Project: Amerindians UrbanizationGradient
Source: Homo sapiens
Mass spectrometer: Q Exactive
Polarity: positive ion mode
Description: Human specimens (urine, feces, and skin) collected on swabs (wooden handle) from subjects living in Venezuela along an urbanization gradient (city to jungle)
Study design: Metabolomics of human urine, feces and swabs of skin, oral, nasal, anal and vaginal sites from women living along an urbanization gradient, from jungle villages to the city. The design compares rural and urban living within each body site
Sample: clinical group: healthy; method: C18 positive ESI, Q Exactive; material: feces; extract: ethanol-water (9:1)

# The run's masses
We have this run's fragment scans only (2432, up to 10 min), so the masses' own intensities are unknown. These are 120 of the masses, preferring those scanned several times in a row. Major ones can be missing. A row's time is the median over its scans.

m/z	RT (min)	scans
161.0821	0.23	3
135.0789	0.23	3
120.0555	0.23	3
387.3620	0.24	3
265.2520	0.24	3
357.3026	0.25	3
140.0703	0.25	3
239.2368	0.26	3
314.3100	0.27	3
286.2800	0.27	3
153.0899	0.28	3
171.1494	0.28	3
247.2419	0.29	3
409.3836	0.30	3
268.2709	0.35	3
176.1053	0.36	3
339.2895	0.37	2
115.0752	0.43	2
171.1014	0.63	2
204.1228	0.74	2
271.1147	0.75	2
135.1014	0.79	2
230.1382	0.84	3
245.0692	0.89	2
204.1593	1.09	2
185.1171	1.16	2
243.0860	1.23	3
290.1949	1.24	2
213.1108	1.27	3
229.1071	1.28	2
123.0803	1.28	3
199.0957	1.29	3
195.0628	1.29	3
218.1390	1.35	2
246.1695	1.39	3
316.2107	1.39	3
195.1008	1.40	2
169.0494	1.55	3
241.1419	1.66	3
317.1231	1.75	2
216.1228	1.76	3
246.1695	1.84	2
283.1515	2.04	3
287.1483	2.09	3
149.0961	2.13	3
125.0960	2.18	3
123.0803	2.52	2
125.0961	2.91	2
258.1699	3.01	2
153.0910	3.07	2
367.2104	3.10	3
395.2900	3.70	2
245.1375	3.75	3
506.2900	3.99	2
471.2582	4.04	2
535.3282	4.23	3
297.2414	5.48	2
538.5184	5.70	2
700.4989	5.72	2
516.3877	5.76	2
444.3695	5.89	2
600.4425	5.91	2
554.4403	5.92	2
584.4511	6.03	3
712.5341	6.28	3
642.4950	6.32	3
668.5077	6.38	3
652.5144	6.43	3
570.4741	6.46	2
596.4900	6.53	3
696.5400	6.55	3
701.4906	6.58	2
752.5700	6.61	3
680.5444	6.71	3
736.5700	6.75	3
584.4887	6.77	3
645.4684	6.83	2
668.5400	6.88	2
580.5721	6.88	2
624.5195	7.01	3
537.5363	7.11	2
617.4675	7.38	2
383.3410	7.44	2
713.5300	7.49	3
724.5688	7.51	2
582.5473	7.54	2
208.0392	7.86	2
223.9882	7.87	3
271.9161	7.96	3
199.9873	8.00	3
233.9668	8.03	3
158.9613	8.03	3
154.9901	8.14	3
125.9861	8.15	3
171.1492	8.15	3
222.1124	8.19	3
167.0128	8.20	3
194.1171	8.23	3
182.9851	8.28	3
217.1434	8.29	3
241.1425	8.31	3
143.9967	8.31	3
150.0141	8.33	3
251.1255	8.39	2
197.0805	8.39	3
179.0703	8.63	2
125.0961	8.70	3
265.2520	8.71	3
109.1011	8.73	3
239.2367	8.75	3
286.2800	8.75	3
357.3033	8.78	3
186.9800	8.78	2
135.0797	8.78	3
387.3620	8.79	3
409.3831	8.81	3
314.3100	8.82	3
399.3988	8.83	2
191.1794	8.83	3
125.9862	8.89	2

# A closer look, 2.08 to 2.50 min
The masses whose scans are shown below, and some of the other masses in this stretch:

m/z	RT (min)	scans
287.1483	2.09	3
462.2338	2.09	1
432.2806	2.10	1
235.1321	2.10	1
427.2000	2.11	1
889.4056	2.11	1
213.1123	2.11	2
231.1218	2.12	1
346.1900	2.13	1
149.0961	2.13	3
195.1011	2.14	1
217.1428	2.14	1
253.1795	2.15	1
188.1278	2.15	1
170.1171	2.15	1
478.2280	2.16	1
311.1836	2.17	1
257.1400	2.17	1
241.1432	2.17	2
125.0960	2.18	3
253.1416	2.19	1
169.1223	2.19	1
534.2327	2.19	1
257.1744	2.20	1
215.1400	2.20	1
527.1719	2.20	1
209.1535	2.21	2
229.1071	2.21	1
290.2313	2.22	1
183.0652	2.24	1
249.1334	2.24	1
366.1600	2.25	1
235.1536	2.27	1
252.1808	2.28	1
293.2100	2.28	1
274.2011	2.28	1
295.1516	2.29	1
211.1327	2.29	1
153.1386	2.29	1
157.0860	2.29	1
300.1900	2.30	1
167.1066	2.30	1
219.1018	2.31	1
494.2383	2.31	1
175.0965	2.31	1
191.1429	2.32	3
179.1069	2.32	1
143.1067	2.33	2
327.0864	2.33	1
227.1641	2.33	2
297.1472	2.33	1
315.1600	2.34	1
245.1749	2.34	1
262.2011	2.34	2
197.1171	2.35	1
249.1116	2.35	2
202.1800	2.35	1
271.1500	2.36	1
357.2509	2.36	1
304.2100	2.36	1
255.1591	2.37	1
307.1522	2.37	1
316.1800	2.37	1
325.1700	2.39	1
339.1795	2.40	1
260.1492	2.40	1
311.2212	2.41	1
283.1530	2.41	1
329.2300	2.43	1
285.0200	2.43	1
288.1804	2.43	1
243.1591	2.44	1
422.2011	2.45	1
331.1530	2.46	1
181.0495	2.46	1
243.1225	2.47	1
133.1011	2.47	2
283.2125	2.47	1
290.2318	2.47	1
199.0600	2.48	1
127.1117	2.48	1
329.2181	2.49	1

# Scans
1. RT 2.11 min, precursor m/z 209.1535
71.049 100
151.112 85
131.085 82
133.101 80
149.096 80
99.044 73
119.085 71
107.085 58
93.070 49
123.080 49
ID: Composition C13H21O2+; not identified further.
Peak formulas, by exact mass: 71.049 C4H7O+ (C9H14O lost) | 93.070 C7H9+ (C6H12O2 lost) | 99.044 C5H7O2+ (C8H14 lost) | 107.085 C8H11+ (C5H10O2 lost) | 119.085 C9H11+ (C4H10O2 lost) | 131.085 C10H11+ | 151.112 C10H15O+ (C3H6O lost)

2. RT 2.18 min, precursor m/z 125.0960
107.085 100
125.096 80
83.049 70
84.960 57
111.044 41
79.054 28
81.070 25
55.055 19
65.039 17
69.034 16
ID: Composition C8H13O+; not identified further. May be an in-source fragment.
Peak formulas, by exact mass: 55.055 C4H7+ (C4H6O lost) | 65.039 C5H5+ (C3H8O lost) | 69.034 C4H5O+ (C4H8 lost) | 79.054 C6H7+ (C2H6O lost) | 81.070 C6H9+ (C2H4O lost) | 83.049 C5H7O+ (C3H6 lost) | 107.085 C8H11+ (H2O lost)

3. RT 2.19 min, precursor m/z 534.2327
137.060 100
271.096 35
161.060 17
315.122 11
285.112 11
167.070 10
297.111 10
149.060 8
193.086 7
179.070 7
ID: Ion C27H36NO10+, likely [M+NH4]+ of C27H32O10; structure open. Class: Dibenzylbutane lignans.
Peak formulas, by exact mass: 137.060 C8H9O2+ | 149.060 C9H9O2+ | 161.060 C10H9O2+ | 167.070 C9H11O3+ | 179.070 C10H11O3+ | 193.086 C11H13O3+ | 271.096 C16H15O4+ | 285.112 C17H17O4+ | 297.111 C18H17O4+ | 315.122 C18H19O5+
Structure candidates for C27H32O10 [M+NH4]+, most likely first: COc1cc(C(O)C(CO)Oc2ccc(C(O)C(CO)c3ccc(O)c(OC)c3)cc2OC)ccc1O: 0.44 | COc1cc(C(O)C(CO)Oc2ccc(C(O)C(CO)Oc3ccccc3OC)cc2OC)ccc1O: 0.06 | not listed: 0.50

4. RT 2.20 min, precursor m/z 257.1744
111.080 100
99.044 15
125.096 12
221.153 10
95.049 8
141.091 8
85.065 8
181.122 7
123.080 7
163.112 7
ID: Composition C14H25O4+; not identified further.
Peak formulas, by exact mass: 85.065 C5H9O+ (C9H16O3 lost) | 95.049 C6H7O+ (C8H18O3 lost) | 99.044 C5H7O2+ (C9H18O2 lost) | 111.080 C7H11O+ (C7H14O3 lost) | 141.091 C8H13O2+ (C6H12O2 lost) | 163.112 C11H15O+ | 181.122 C11H17O2+ (C3H8O2 lost) | 221.153 C14H21O2+ (2 H2O lost)

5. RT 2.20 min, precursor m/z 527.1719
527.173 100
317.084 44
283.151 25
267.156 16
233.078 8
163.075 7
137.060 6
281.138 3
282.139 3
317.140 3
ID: Ion C22H32NaO13+, likely [M+Na]+ of C22H32O13; structure open.
Peak formulas, by exact mass: 137.060 C8H9O2+ | 163.075 C10H11O2+ | 233.078 C11H14NaO4+ | 267.156 C13H24NaO4+ | 283.151 C13H24NaO5+ | 317.084 C11H18NaO9+ | 317.140 C18H21O5+ | 527.173 C22H32NaO13+ (precursor)

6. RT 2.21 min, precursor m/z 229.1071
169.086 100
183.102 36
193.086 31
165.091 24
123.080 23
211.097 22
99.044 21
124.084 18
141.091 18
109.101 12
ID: Ion C11H17O5+, likely [M+H]+ of C11H16O5; structure open.
Peak formulas, by exact mass: 99.044 C5H7O2+ (C6H10O3 lost) | 109.101 C8H13+ (C3H4O5 lost) | 141.091 C8H13O2+ (C3H4O3 lost) | 165.091 C10H13O2+ (CH2O2 + H2O lost) | 169.086 C9H13O3+ (C2H4O2 lost) | 183.102 C10H15O3+ (CH2O2 lost) | 193.086 C11H13O3+ (2 H2O lost) | 211.097 C11H15O4+ (H2O lost)

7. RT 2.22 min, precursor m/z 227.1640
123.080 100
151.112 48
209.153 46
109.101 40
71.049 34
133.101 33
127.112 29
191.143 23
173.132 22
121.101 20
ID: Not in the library, but it fragments like 7-methylidene-10-oxo-4-propan-2-ylundec-5-enoic acid (C=C(C=CC(CCC(=O)O)C(C)C)CCC(C)=O) offset by -26.0157 = -C2H2. So [M+H]+ of C13H22O3. The link is tentative.
Peak formulas, by exact mass: 71.049 C4H7O+ (C9H16O2 lost) | 109.101 C8H13+ (C5H10O3 lost) | 127.112 C8H15O+ (C5H8O2 lost) | 151.112 C10H15O+ (C3H8O2 lost) | 173.132 C13H17+ (3 H2O lost) | 191.143 C13H19O+ (2 H2O lost) | 209.153 C13H21O2+ (H2O lost)

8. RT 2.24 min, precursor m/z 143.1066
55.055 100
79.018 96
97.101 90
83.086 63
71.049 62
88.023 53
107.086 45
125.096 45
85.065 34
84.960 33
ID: Composition C8H15O2+; not identified further. May be an in-source fragment.
Peak formulas, by exact mass: 55.055 C4H7+ (C4H8O2 lost) | 71.049 C4H7O+ (C4H8O lost) | 83.086 C6H11+ (C2H4O2 lost) | 85.065 C5H9O+ (C3H6O lost) | 97.101 C7H13+ (CH2O2 lost) | 107.086 C8H11+ (2 H2O lost)

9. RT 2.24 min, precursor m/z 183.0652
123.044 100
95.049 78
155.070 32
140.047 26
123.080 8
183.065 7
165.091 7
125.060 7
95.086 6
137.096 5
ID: Ion C9H11O4+, likely [M+H]+ of C9H10O4; structure open.
Peak formulas, by exact mass: 95.049 C6H7O+ (C3H4O3 lost) | 95.086 C7H11+ (C2O4 lost) | 123.044 C7H7O2+ (C2H4O2 lost) | 125.060 C7H9O2+ (C2H2O2 lost) | 140.047 C7H8O3+• | 155.070 C8H11O3+ (CO lost) | 183.065 C9H11O4+ (precursor)
Structure candidates for C9H10O4 [M+H]+, most likely first: Syringaldehyde, COc1cc(C=O)cc(OC)c1O: 0.29 | 5-hydroxy-2,4-dimethoxybenzaldehyde, COc1cc(OC)c(C=O)cc1O: 0.03 | 4-hydroxy-2,5-dimethoxybenzaldehyde, COc1cc(C=O)c(OC)cc1O: 0.03 | not listed: 0.65

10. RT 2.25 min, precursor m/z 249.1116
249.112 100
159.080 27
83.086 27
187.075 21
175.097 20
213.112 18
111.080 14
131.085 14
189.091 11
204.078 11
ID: Composition C14H17O4+; not identified further.
Peak formulas, by exact mass: 83.086 C6H11+ (C8H6O4 lost) | 111.080 C7H11O+ (C7H6O3 lost) | 131.085 C10H11+ (C4H6O4 lost) | 159.080 C11H11O+ (C3H6O3 lost) | 187.075 C12H11O2+ (C2H6O2 lost) | 189.091 C12H13O2+ (C2H4O2 lost) | 204.078 C12H12O3+• | 249.112 C14H17O4+ (precursor)

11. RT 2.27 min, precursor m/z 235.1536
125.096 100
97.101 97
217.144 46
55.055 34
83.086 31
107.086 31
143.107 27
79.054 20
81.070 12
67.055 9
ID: Tentatively the lipid MG 8:0;O (C11H22O5, [M+H]+).
Peak formulas, by exact mass: 55.055 C4H7+ (C7H16O5 lost) | 67.055 C5H7+ | 79.054 C6H7+ | 81.070 C6H9+ | 83.086 C6H11+ (C5H12O5 lost) | 97.101 C7H13+ (C4H10O5 lost) | 107.086 C8H11+ | 143.107 C8H15O2+ (C3H8O3 lost) | 217.144 C11H21O4+ (H2O lost)

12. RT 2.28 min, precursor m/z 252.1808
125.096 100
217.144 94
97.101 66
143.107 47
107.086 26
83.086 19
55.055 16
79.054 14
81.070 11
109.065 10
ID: Elutes with scan 11, and together they fit one molecule, C11H22O5, as [M+H]+ there and [M+NH4]+ here. The ion is then C11H26NO5+.
Peak formulas, by exact mass: 55.055 C4H7+ | 79.054 C6H7+ | 81.070 C6H9+ | 83.086 C6H11+ | 97.101 C7H13+ | 107.086 C8H11+ | 109.065 C7H9O+ | 143.107 C8H15O2+ | 217.144 C11H21O4+ (H2O + NH3 lost)

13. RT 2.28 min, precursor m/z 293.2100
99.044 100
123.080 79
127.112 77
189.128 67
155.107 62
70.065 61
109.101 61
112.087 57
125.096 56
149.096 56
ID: Fragments with one fitting formula: 109.101 C8H13+, 70.065 C4H8N+.

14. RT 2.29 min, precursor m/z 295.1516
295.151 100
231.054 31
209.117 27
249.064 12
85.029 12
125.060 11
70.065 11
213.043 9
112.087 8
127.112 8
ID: Fragments with one fitting formula: 85.029 C4H5O2+, 70.065 C4H8N+.

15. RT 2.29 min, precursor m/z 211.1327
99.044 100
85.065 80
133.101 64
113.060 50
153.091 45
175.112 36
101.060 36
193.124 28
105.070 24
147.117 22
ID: Composition C12H19O3+; not identified further.
Peak formulas, by exact mass: 85.065 C5H9O+ (C7H10O2 lost) | 99.044 C5H7O2+ (C7H12O lost) | 101.060 C5H9O2+ (C7H10O lost) | 105.070 C8H9+ (C4H10O3 lost) | 113.060 C6H9O2+ (C6H10O lost) | 147.117 C11H15+ (CH2O2 + H2O lost) | 153.091 C9H13O2+ (C3H6O lost) | 175.112 C12H15O+ (2 H2O lost)

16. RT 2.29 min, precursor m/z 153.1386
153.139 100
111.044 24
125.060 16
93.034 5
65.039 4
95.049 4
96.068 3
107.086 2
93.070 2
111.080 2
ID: Tentative composition C9H17N2+. This ion alone may not settle the call.

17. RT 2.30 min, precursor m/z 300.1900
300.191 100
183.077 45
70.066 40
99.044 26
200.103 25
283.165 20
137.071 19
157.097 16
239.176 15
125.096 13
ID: Ion C14H26N3O4+, likely [M+H]+ of C14H25N3O4; structure open.
Peak formulas, by exact mass: 70.066 C4H8N+ | 99.044 C5H7O2+ | 137.071 C7H9N2O+ (C7H17NO3 lost) | 157.097 C7H13N2O2+ (C7H13NO2 lost) | 183.077 C8H11N2O3+ (C6H15NO lost) | 200.103 C8H14N3O3+ (C6H12O lost) | 239.176 C13H23N2O2+ (CH3NO2 lost) | 283.165 C14H23N2O4+ (NH3 lost) | 300.191 C14H26N3O4+ (precursor)

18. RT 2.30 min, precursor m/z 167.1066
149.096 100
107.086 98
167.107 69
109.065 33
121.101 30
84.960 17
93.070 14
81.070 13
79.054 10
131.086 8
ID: Composition C10H15O2+; not identified further. May be an in-source fragment.
Peak formulas, by exact mass: 79.054 C6H7+ (C4H8O2 lost) | 81.070 C6H9+ (C4H6O2 lost) | 93.070 C7H9+ (C3H6O2 lost) | 107.086 C8H11+ (C2H4O2 lost) | 109.065 C7H9O+ (C3H6O lost) | 131.086 C10H11+ (2 H2O lost) | 167.107 C10H15O2+ (precursor)

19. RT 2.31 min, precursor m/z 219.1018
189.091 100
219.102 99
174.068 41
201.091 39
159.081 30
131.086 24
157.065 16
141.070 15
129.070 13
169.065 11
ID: Composition C13H15O3+; not identified further.
Peak formulas, by exact mass: 129.070 C10H9+ (C3H6O3 lost) | 131.086 C10H11+ (C3H4O3 lost) | 141.070 C11H9+ (C2H6O3 lost) | 157.065 C11H9O+ (C2H6O2 lost) | 159.081 C11H11O+ (C2H4O2 lost) | 169.065 C12H9O+ | 174.068 C11H10O2+• | 189.091 C12H13O2+ (CH2O lost) | 201.091 C13H13O2+ (H2O lost) | 219.102 C13H15O3+ (precursor)

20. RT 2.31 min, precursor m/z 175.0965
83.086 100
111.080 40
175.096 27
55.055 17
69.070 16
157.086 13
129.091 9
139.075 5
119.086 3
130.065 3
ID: Putatively Suberic acid (C8H14O4, [M+H]+): O=C(O)CCCCCCC(=O)O. Belongs to Lipids and lipid-like molecules > Fatty Acyls.
Peak formulas, by exact mass: 55.055 C4H7+ (C4H8O4 lost) | 69.070 C5H9+ (C3H6O4 lost) | 83.086 C6H11+ (C2H4O4 lost) | 111.080 C7H11O+ (CH2O2 + H2O lost) | 129.091 C7H13O2+ (CH2O2 lost) | 139.075 C8H11O2+ (2 H2O lost) | 157.086 C8H13O3+ (H2O lost) | 175.096 C8H15O4+ (precursor)

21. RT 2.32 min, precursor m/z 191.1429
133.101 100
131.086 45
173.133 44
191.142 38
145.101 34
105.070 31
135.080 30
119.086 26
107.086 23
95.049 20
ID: Composition C13H19O+; not identified further.
Peak formulas, by exact mass: 95.049 C6H7O+ (C7H12 lost) | 105.070 C8H9+ (C5H10O lost) | 107.086 C8H11+ (C5H8O lost) | 119.086 C9H11+ (C4H8O lost) | 131.086 C10H11+ (C3H8O lost) | 145.101 C11H13+ (C2H6O lost) | 173.133 C13H17+ (H2O lost) | 191.142 C13H19O+ (precursor)

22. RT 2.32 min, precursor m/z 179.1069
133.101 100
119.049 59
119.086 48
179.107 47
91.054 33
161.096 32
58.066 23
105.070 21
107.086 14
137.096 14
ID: Ion C11H15O2+, likely [M+H]+ of C11H14O2; structure open.
Peak formulas, by exact mass: 91.054 C7H7+ (C4H8O2 lost) | 105.070 C8H9+ (C3H6O2 lost) | 107.086 C8H11+ (C3H4O2 lost) | 119.049 C8H7O+ (C3H8O lost) | 119.086 C9H11+ (C2H4O2 lost) | 137.096 C9H13O+ (C2H2O lost) | 161.096 C11H13O+ (H2O lost) | 179.107 C11H15O2+ (precursor)
Structure candidates, most likely first: Loliolide, CC1(C)CC(O)CC2(C)OC(=O)C=C12 as [M+H-H2O]+: 0.19 | 4a,7-dimethyl-6,8a-dihydro-5H-chromen-2-one, CC1=CC2OC(=O)C=CC2(C)CC1 as [M+H]+: 0.04 | not listed: 0.77

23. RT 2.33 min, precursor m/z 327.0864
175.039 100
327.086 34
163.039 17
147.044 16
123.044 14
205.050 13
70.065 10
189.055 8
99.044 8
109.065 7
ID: Composition C18H15O6+; not identified further.
Peak formulas, by exact mass: 99.044 C5H7O2+ | 109.065 C7H9O+ | 123.044 C7H7O2+ | 147.044 C9H7O2+ (C9H8O4 lost) | 163.039 C9H7O3+ (C9H8O3 lost) | 175.039 C10H7O3+ (C8H8O3 lost) | 189.055 C11H9O3+ (C7H6O3 lost) | 205.050 C11H9O4+ (C7H6O2 lost) | 327.086 C18H15O6+ (precursor)

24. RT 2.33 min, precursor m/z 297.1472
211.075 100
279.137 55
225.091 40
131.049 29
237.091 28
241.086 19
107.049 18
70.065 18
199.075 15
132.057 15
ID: Precursor loses H2O to 279.137, C4H8 to 241.086. Fragments with one fitting formula: 70.065 C4H8N+. Ranked ion formulas (unconfirmed): C14H22ClN4O+, score 0.12.

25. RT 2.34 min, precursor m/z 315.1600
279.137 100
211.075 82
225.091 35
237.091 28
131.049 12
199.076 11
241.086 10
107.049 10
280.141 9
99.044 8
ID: Ion C19H23O4+, likely [M+H]+ of C19H22O4; structure open.
Peak formulas, by exact mass: 99.044 C5H7O2+ | 107.049 C7H7O+ | 131.049 C9H7O+ (C10H16O3 lost) | 199.076 C13H11O2+ (C6H12O2 lost) | 211.075 C14H11O2+ (C5H12O2 lost) | 225.091 C15H13O2+ (C4H10O2 lost) | 237.091 C16H13O2+ | 241.086 C15H13O3+ (C4H10O lost) | 279.137 C19H19O2+ (2 H2O lost)
Structure candidates for C19H22O4 [M+H]+, most likely first: Oc1ccc2cc1Oc1ccc(cc1)CCC(O)CC(O)CC2: 0.18 | Oc1ccc2cc1Oc1ccc(cc1)CCCCC(O)C(O)C2 (in silico): 0.05 | not listed: 0.77

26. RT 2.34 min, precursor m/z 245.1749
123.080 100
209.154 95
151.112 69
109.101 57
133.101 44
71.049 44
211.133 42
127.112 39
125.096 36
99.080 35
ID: Ion C13H25O4+, likely [M+H]+ of C13H24O4; structure open.
Peak formulas, by exact mass: 71.049 C4H7O+ (C9H18O3 lost) | 99.080 C6H11O+ (C7H14O3 lost) | 109.101 C8H13+ (C5H12O4 lost) | 127.112 C8H15O+ (C5H10O3 lost) | 151.112 C10H15O+ | 209.154 C13H21O2+ (2 H2O lost) | 211.133 C12H19O3+

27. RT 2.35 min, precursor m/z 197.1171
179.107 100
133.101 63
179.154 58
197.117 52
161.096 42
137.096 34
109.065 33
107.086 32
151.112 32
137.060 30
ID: [M+H]+ of C11H16O3, probably Loliolide, CC1(C)CC(O)CC2(C)OC(=O)C=C12. Class: Benzofurans.
Peak formulas, by exact mass: 107.086 C8H11+ (C3H6O3 lost) | 109.065 C7H9O+ (C4H8O2 lost) | 137.060 C8H9O2+ (C3H8O lost) | 137.096 C9H13O+ (C2H4O2 lost) | 151.112 C10H15O+ (CH2O2 lost) | 161.096 C11H13O+ (2 H2O lost) | 179.107 C11H15O2+ (H2O lost) | 197.117 C11H17O3+ (precursor)
Structure candidates for C11H16O3 [M+H]+, most likely first: Loliolide, CC1(C)CC(O)CC2(C)OC(=O)C=C12: 0.79 | not listed: 0.21

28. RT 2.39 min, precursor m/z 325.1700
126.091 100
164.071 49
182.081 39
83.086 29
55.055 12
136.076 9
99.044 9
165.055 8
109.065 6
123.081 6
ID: Fragments with one fitting formula: 83.086 C6H11+, 55.055 C4H7+.

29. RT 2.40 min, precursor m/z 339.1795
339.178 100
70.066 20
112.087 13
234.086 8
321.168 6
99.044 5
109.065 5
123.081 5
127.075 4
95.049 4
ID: Precursor loses H2O to 321.168. Fragments with one fitting formula: 70.066 C4H8N+. Ranked ion formulas (unconfirmed): C12H28N4O5P+, score 0.12.

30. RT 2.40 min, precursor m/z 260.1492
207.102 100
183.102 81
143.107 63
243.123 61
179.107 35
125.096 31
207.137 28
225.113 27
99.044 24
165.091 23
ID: Ion C12H22NO5+, likely [M+NH4]+ of C12H18O5; structure open.
Peak formulas, by exact mass: 99.044 C5H7O2+ (C7H15NO3 lost) | 143.107 C8H15O2+ (C4H7NO3 lost) | 165.091 C10H13O2+ | 179.107 C11H15O2+ | 183.102 C10H15O3+ (C2H7NO2 lost) | 207.102 C12H15O3+ (2 H2O + NH3 lost) | 225.113 C12H17O4+ (H2O + NH3 lost) | 243.123 C12H19O5+ (NH3 lost)

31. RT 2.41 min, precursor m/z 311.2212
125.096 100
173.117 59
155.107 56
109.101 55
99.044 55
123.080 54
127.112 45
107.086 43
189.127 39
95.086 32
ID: Composition C18H31O4+; not identified further.
Peak formulas, by exact mass: 95.086 C7H11+ | 99.044 C5H7O2+ | 107.086 C8H11+ | 109.101 C8H13+ | 127.112 C8H15O+ (C10H16O3 lost) | 155.107 C9H15O2+ (C9H16O2 lost) | 173.117 C9H17O3+ (C9H14O lost)

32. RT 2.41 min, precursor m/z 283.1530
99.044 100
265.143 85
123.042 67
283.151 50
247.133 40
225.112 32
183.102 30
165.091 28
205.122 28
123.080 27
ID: Composition C15H23O5+; not identified further. This ion alone may not settle the call.
Peak formulas, by exact mass: 99.044 C5H7O2+ (C10H16O3 lost) | 165.091 C10H13O2+ (C5H10O3 lost) | 183.102 C10H15O3+ (C5H8O2 lost) | 205.122 C13H17O2+ (C2H6O3 lost) | 225.112 C12H17O4+ (C3H6O lost) | 247.133 C15H19O3+ (2 H2O lost) | 265.143 C15H21O4+ (H2O lost) | 283.151 C15H23O5+ (precursor)

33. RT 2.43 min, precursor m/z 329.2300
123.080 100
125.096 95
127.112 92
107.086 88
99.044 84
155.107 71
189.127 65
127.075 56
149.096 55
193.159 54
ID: Ion C18H33O5+, likely [M+H]+ of C18H32O5; structure open.
Peak formulas, by exact mass: 99.044 C5H7O2+ | 107.086 C8H11+ | 127.075 C7H11O2+ | 127.112 C8H15O+ | 155.107 C9H15O2+ (C9H18O3 lost) | 193.159 C13H21O+ (C5H12O4 lost)

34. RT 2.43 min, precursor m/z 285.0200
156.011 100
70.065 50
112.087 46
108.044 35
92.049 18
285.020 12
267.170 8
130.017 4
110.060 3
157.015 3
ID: Tentative: Sulfachloropyridazine (C10H9ClN4O2S, [M+H]+), c1cc(Cl)nnc1NS(=O)(=O)c1ccc(N)cc1, or a close isomer. The spectrum does not separate it from Sulfaclozine (Nc1ccc(S(=O)(=O)Nc2cncc(Cl)n2)cc1). Class: Benzenoids > Benzene and substituted derivatives.
Peak formulas, by exact mass: 92.049 C6H6N+ (C4H4ClN3O2S lost) | 108.044 C6H6NO+ (C4H4ClN3OS lost) | 110.060 C6H8NO+ (C4H2ClN3OS lost) | 130.017 C4H5ClN3+ (C6H5NO2S lost) | 156.011 C6H6NO2S+ (C4H4ClN3 lost) | 285.020 C10H10ClN4O2S+ (precursor)

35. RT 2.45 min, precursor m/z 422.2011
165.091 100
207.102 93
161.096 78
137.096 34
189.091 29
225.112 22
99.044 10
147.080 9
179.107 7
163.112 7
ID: Ion C18H32NO10+, likely [M+NH4]+ of C18H28O10; structure open.
Peak formulas, by exact mass: 99.044 C5H7O2+ | 137.096 C9H13O+ | 147.080 C10H11O+ | 161.096 C11H13O+ | 163.112 C11H15O+ | 165.091 C10H13O2+ | 179.107 C11H15O2+ | 189.091 C12H13O2+ | 207.102 C12H15O3+ | 225.112 C12H17O4+ (C6H15NO6 lost)
Structure candidates for C18H28O10 [M+NH4]+, most likely first: CC(=CC=CCC(C)C(O)CC(=O)O)C(=O)OC1OC(CO)C(O)C(O)C1O: 0.06 | CC(=CC=CCC(C)C(CC(=O)O)OC1OC(CO)C(O)C(O)C1O)C(=O)O: 0.04 | not listed: 0.90

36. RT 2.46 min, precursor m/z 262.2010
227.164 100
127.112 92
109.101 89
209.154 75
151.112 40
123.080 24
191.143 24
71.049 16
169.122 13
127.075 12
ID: Comes out with scan 26, and the two masses fit one molecule, C13H24O4, as [M+H]+ there and [M+NH4]+ here. That would make the ion C13H28NO4+.
Peak formulas, by exact mass: 71.049 C4H7O+ (C9H21NO3 lost) | 109.101 C8H13+ | 127.075 C7H11O2+ | 127.112 C8H15O+ (C5H13NO3 lost) | 151.112 C10H15O+ | 169.122 C10H17O2+ | 191.143 C13H19O+ | 209.154 C13H21O2+ (2 H2O + NH3 lost) | 227.164 C13H23O3+ (H2O + NH3 lost)
Structure candidates for C13H24O4 [M+NH4]+, most likely first: CC(=O)CCC(O)C1(C)CCC(C(C)(C)O)O1: 0.11 | not listed: 0.89

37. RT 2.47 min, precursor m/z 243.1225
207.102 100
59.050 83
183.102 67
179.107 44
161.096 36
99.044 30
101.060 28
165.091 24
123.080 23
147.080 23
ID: Elutes with scan 30, and the two masses fit one molecule, C12H18O5, as [M+NH4]+ there and [M+H]+ here. Without that clue: Precursor loses 2 H2O to 207.102, C2H4O2 to 183.102, CH2O2 + H2O to 179.107. Fragments with one fitting formula: 59.050 C3H7O+.

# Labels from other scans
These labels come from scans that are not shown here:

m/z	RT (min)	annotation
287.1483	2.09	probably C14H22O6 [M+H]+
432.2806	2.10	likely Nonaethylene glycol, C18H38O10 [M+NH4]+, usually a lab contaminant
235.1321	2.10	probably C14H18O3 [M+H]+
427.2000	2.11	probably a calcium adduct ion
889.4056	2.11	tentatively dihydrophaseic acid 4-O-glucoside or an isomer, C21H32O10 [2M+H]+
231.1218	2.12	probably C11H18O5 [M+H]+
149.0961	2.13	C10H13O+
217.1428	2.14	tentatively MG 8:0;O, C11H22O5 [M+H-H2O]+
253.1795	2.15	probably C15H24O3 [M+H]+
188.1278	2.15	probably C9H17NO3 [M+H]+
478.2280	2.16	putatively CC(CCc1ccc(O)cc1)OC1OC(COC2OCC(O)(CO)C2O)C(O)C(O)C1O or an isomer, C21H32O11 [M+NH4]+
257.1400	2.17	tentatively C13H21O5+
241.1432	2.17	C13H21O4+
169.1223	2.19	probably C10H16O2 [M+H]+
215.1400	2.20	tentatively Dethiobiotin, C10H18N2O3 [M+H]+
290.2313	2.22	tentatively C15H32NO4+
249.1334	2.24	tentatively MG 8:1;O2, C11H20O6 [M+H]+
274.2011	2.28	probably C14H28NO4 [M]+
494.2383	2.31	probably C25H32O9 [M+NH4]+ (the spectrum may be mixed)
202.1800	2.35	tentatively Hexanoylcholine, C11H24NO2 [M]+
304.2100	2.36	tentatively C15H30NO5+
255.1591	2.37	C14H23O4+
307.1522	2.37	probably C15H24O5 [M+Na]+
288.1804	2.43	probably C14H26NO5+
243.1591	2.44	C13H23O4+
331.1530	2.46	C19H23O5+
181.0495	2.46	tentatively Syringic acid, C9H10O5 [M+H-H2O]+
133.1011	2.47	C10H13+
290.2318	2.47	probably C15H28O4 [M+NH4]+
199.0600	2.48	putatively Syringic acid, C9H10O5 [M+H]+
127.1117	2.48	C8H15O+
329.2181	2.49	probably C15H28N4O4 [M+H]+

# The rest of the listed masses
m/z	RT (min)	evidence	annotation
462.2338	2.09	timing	probably [M+NH4]+ of the molecule that gives 889.4056 (tentatively dihydrophaseic acid 4-O-glucoside or an isomer)
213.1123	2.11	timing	probably [M+H-H2O]+ of the molecule that gives 231.1218 (C11H18O5)
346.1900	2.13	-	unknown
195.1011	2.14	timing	probably [M+H-2H2O]+ of the molecule that gives 231.1218 (C11H18O5)
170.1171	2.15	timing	probably [M+H-H2O]+ of the molecule that gives 188.1278 (C9H17NO3)
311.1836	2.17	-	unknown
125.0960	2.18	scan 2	C8H13O+
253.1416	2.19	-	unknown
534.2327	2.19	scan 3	probably C27H32O10 [M+NH4]+
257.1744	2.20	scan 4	C14H25O4+
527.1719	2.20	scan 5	probably C22H32O13 [M+Na]+
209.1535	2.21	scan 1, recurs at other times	C13H21O2+ (perhaps background, or a peak's tail)
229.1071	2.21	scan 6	probably C11H16O5 [M+H]+
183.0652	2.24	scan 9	probably C9H10O4 [M+H]+
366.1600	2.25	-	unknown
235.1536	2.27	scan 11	tentatively MG 8:0;O, C11H22O5 [M+H]+
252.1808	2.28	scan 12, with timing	probably [M+NH4]+ of the molecule that gives 235.1536 (tentatively MG 8:0;O)
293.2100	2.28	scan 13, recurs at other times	unknown (perhaps background, or a peak's tail)
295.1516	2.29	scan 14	unknown
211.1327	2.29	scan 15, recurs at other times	C12H19O3+ (perhaps background, or a peak's tail)
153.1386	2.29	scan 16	tentatively C9H17N2+
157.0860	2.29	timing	probably [M+H-H2O]+ of the molecule that gives 175.0965 (putatively Suberic acid)
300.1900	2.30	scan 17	probably C14H25N3O4 [M+H]+
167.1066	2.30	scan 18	C10H15O2+
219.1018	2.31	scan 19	C13H15O3+
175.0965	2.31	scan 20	putatively Suberic acid, C8H14O4 [M+H]+
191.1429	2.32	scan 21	C13H19O+
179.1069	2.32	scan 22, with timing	probably [M+H-H2O]+ of the molecule that gives 197.1171 (likely Loliolide)
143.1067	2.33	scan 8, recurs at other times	C8H15O2+ (perhaps background, or a peak's tail)
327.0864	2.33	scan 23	C18H15O6+
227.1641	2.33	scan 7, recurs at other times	probably C13H22O3 [M+H]+ (perhaps background, or a peak's tail)
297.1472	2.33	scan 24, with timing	probably [M+H-H2O]+ of the molecule that gives 315.1600 (C19H22O4)
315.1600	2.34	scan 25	probably C19H22O4 [M+H]+
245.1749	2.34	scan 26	probably C13H24O4 [M+H]+
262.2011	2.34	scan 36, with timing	probably [M+NH4]+ of the molecule that gives 245.1749 (C13H24O4)
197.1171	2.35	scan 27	likely Loliolide, C11H16O3 [M+H]+
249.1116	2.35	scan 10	C14H17O4+
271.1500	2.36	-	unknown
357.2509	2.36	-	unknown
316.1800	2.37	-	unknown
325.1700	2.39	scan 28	unknown
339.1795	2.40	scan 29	unknown
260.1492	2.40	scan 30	probably C12H18O5 [M+NH4]+
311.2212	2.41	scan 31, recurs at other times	C18H31O4+ (perhaps background, or a peak's tail)
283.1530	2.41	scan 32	probably C15H23O5+
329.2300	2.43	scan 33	probably C18H32O5 [M+H]+
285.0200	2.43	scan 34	tentatively Sulfachloropyridazine or an isomer, C10H9ClN4O2S [M+H]+, often an added standard
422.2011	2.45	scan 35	probably C18H28O10 [M+NH4]+
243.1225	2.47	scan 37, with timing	probably [M+H]+ of the molecule that gives 260.1492 (C12H18O5)
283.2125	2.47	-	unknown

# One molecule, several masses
- At 2.11 min, 2 masses probably come from one molecule, tentatively dihydrophaseic acid 4-O-glucoside or an isomer (C21H32O10): 889.4056 [2M+H]+ and 462.2338 [M+NH4]+.
- At 2.12 min, 3 masses probably come from one molecule, C11H18O5: 231.1218 [M+H]+, 213.1123 [M+H-H2O]+ and 195.1011 [M+H-2H2O]+.
- At 2.15 min, 2 masses probably come from one molecule, C9H17NO3: 188.1278 [M+H]+ and 170.1171 [M+H-H2O]+.
- At 2.27 min, 2 masses probably come from one molecule, tentatively MG 8:0;O (C11H22O5): 235.1536 [M+H]+ and 252.1808 [M+NH4]+.
- At 2.31 min, 2 masses probably come from one molecule, putatively Suberic acid (C8H14O4): 175.0965 [M+H]+ and 157.0860 [M+H-H2O]+.
- At 2.34 min, 2 masses probably come from one molecule, C19H22O4: 315.1600 [M+H]+ and 297.1472 [M+H-H2O]+.
- At 2.34 min, 2 masses probably come from one molecule, C13H24O4: 245.1749 [M+H]+ and 262.2011 [M+NH4]+.
- At 2.35 min, 2 masses probably come from one molecule, likely Loliolide (C11H16O3): 197.1171 [M+H]+ and 179.1069 [M+H-H2O]+.
- At 2.40 min, 2 masses probably come from one molecule, C12H18O5: 260.1492 [M+NH4]+ and 243.1225 [M+H]+.